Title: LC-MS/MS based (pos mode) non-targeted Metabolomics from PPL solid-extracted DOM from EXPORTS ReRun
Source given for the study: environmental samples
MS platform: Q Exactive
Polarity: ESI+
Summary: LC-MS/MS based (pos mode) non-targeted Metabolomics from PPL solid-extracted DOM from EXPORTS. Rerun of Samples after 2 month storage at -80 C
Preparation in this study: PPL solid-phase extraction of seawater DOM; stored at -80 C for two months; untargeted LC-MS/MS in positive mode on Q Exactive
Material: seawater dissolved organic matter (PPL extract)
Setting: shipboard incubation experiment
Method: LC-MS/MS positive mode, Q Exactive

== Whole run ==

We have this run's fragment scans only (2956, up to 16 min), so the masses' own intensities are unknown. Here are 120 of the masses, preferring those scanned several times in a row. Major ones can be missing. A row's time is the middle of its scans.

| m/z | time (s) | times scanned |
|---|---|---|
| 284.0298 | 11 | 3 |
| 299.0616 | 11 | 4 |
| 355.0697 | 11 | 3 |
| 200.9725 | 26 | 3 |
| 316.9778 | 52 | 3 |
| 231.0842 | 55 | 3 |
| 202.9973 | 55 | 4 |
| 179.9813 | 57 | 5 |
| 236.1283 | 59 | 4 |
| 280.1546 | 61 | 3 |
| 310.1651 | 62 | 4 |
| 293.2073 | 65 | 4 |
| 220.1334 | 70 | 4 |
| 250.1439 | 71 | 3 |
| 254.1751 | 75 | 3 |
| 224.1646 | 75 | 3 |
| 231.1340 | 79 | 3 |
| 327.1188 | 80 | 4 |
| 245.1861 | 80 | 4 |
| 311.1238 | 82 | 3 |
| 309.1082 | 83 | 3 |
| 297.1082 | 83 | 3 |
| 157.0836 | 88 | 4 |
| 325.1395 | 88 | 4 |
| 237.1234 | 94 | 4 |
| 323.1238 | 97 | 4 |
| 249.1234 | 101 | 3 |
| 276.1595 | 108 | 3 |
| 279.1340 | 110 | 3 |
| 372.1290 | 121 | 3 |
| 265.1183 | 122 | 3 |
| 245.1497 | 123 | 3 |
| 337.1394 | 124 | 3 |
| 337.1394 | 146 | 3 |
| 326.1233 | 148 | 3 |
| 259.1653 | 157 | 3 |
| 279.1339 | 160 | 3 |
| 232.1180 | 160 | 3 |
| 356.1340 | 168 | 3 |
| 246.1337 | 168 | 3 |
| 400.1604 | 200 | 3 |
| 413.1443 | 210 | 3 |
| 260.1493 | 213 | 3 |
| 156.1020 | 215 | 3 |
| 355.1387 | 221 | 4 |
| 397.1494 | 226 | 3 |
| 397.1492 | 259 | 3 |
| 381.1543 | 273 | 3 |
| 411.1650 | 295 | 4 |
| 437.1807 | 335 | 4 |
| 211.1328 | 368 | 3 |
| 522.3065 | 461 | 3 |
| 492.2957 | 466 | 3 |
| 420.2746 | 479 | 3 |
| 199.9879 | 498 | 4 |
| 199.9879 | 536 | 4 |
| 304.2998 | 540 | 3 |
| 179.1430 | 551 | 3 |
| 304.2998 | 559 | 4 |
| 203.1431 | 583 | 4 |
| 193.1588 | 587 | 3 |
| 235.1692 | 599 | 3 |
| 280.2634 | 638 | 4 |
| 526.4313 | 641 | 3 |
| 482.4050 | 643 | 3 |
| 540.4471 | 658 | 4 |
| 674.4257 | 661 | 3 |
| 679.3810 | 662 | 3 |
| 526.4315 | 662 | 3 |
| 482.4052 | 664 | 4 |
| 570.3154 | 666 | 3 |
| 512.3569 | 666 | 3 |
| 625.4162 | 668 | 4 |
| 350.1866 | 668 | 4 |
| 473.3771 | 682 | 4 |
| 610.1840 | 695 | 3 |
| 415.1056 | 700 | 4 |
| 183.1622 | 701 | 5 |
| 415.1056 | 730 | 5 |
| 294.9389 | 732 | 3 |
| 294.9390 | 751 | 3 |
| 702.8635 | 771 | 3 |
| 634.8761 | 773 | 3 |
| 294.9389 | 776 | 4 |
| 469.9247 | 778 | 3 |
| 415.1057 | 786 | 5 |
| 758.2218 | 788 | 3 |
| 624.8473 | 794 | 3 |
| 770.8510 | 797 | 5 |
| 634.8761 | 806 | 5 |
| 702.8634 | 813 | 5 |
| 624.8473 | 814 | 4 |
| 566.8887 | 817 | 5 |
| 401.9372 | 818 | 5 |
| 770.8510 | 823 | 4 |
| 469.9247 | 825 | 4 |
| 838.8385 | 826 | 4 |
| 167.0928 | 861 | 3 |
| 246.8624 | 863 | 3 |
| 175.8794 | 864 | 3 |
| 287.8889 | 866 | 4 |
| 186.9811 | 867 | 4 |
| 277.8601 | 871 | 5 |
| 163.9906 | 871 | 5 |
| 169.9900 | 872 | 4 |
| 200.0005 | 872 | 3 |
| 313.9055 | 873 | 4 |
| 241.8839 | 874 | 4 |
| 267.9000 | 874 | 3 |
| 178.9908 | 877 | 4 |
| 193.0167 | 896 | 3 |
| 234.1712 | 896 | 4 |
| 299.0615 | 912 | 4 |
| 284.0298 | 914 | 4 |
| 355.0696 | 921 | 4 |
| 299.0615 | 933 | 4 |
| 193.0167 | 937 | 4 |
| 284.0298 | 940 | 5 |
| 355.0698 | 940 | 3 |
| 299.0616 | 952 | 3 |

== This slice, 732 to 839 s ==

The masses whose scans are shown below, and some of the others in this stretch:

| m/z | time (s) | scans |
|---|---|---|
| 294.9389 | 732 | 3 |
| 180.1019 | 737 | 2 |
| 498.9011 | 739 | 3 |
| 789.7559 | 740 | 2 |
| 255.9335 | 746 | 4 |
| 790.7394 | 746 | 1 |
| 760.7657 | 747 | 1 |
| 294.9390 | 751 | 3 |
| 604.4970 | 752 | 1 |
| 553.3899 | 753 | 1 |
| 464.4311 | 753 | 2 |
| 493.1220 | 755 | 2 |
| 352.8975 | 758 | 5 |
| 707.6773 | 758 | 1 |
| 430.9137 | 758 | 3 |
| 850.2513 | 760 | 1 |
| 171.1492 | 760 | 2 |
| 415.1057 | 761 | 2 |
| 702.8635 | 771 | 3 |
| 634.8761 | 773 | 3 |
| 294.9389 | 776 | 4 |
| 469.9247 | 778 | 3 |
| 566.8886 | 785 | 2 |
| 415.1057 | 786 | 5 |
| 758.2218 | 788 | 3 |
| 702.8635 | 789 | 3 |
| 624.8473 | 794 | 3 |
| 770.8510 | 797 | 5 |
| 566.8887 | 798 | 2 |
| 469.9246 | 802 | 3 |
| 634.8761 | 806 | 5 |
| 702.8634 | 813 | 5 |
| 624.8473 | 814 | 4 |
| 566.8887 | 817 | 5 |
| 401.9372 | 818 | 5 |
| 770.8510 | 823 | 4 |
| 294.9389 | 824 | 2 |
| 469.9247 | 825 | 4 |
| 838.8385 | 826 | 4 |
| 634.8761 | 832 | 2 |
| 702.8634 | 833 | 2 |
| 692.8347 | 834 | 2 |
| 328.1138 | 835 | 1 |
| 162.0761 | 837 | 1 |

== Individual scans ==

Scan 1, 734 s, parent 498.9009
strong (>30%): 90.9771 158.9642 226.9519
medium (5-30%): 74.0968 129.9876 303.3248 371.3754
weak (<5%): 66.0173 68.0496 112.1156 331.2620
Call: Reads as salt cluster ion. (p = 0.96)

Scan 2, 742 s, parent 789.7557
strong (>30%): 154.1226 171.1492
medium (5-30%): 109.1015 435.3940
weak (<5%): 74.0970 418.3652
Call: Fragments with one fitting formula: 154.1226 C9H16NO+, 109.1015 C8H13+.

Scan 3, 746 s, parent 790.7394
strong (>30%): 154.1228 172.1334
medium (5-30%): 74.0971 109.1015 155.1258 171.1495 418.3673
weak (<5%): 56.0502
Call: Fragments with one fitting formula: 172.1334 C9H18NO2+, 171.1495 C9H19N2O+, 154.1228 C9H16NO+, 109.1015 C8H13+, 74.0971 C4H12N+.

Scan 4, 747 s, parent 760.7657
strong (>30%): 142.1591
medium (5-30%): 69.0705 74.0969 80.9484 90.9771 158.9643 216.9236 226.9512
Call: Fragments with one fitting formula: 142.1591 C9H20N+, 74.0969 C4H12N+, 69.0705 C5H9+.

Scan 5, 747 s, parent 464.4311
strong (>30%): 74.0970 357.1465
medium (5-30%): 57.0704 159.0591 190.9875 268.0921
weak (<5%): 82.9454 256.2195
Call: Fragments with one fitting formula: 74.0970 C4H12N+, 57.0704 C4H9+.

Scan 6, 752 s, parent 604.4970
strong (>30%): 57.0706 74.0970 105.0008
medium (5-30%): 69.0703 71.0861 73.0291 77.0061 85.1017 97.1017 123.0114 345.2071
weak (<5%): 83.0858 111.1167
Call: Ion formula probably C34H70NO5S+. (p = 0.64).
Fragment ions: 57.0706 C4H9+ | 69.0703 C5H9+ | 71.0861 C5H11+ | 73.0291 C3H5O2+ | 77.0061 C2H5OS+ | 83.0858 C6H11+ | 85.1017 C6H13+ | 97.1017 C7H13+ | 105.0008 C3H5O2S+ | 111.1167 C8H15+ | 123.0114 C3H7O3S+

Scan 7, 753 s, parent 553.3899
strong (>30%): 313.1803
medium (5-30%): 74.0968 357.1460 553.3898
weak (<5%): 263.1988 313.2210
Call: Ion formula C30H58NaO5S+; adduct and structure open. This ion alone may not settle the call.

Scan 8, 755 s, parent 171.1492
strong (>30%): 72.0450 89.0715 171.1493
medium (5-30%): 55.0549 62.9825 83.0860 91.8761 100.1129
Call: Likely formula C9H18N2O ([M+H]+, ion C9H19N2O+). (p = 0.89).
Fragment ions: 55.0549 C4H7+ | 72.0450 C3H6NO+ (loss of C6H13N) | 83.0860 C6H11+ (loss of C3H8N2O) | 89.0715 C3H9N2O+ (loss of C6H10) | 100.1129 C6H14N+ (loss of C3H5NO) | 171.1493 C9H19N2O+ precursor
Structure candidates for C9H18N2O [M+H]+, most likely first: 0.19 3-Cyclohexyl-1,1-dimethylurea, CN(C)C(=O)NC1CCCCC1 | 0.81 not listed

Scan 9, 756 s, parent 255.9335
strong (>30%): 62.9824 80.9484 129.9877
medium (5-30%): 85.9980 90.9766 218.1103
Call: Reads as inorganic or metal-containing ion. (p = 0.80)

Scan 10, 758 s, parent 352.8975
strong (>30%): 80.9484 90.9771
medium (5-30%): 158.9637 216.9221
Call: Reads as inorganic or metal-containing ion. (p = 0.80)

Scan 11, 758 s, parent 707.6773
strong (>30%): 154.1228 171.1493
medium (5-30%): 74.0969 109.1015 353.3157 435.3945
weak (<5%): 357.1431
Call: Tentative formulas, best first: C43H87N4O3+ 0.10. Fragments with one fitting formula: 171.1493 C9H19N2O+, 154.1228 C9H16NO+, 109.1015 C8H13+, 74.0969 C4H12N+.

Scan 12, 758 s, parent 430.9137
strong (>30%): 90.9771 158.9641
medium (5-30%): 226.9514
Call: Reads as salt cluster ion. (p = 0.84)

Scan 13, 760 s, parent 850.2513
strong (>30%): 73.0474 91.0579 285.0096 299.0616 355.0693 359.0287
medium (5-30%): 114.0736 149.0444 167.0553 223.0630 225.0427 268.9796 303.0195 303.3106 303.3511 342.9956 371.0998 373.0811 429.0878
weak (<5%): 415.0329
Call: Reads as siloxane background ion. (p = 0.95)

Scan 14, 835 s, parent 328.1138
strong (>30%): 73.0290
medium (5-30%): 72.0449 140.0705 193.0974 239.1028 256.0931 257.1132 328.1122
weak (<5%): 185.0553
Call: Ion C13H18N3O7+; neutral C13H17N3O7, RDBE 7; structure open.
Fragment ions: 72.0449 C3H6NO+ | 73.0290 C3H5O2+ | 140.0705 C7H10NO2+ | 185.0553 C7H9N2O4+ | 193.0974 C10H13N2O2+ | 239.1028 C11H15N2O4+ (loss of C2H3NO3) | 256.0931 C10H14N3O5+ (loss of C3H4O2) | 257.1132 C11H17N2O5+ (loss of C2HNO2) | 328.1122 C13H18N3O7+ precursor

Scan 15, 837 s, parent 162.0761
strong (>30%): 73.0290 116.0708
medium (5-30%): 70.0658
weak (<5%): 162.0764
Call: Ion formula C6H12NO4+; adduct and structure open. (p = 0.99).
Fragment ions: 70.0658 C4H8N+ (loss of C2H4O4) | 73.0290 C3H5O2+ (loss of C3H7NO2) | 116.0708 C5H10NO2+ (loss of CH2O2) | 162.0764 C6H12NO4+ precursor

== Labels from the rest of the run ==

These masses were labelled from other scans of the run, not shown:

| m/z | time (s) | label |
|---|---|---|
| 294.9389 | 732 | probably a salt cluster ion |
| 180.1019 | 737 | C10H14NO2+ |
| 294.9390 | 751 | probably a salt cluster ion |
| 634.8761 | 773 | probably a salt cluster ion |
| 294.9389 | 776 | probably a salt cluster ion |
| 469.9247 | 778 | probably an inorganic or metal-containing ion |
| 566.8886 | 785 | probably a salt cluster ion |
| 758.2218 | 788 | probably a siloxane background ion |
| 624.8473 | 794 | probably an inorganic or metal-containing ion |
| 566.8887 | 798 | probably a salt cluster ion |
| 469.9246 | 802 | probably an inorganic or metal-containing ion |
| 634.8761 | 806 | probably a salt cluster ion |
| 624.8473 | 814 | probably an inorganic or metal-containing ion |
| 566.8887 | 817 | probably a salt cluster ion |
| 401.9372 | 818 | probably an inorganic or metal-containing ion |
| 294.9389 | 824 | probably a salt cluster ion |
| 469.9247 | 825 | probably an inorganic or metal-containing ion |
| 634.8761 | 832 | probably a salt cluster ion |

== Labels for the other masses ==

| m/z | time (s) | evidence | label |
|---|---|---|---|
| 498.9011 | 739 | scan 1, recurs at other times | probably a salt cluster ion (perhaps background, or a peak's tail) |
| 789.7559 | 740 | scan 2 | unknown |
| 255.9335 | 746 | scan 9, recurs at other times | probably an inorganic or metal-containing ion (perhaps background, or a peak's tail) |
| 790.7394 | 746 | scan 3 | unknown |
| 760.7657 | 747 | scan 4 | unknown |
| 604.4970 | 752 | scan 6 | tentatively C34H70NO5S+ |
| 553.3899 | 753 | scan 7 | probably C30H58NaO5S+ |
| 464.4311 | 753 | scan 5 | unknown |
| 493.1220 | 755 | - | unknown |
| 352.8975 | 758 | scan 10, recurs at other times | probably an inorganic or metal-containing ion (perhaps background, or a peak's tail) |
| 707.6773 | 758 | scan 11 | unknown |
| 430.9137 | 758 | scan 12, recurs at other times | probably a salt cluster ion (perhaps background, or a peak's tail) |
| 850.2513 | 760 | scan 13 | probably a siloxane background ion |
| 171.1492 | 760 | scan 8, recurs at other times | probably C9H18N2O [M+H]+ (perhaps background, or a peak's tail) |
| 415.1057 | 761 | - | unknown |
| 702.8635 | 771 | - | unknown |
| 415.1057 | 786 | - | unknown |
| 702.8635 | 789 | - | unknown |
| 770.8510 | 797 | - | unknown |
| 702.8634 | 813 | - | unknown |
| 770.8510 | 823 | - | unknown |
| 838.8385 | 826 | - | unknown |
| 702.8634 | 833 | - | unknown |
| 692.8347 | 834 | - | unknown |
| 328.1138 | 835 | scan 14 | C13H18N3O7+ |
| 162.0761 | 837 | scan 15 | C6H12NO4+ |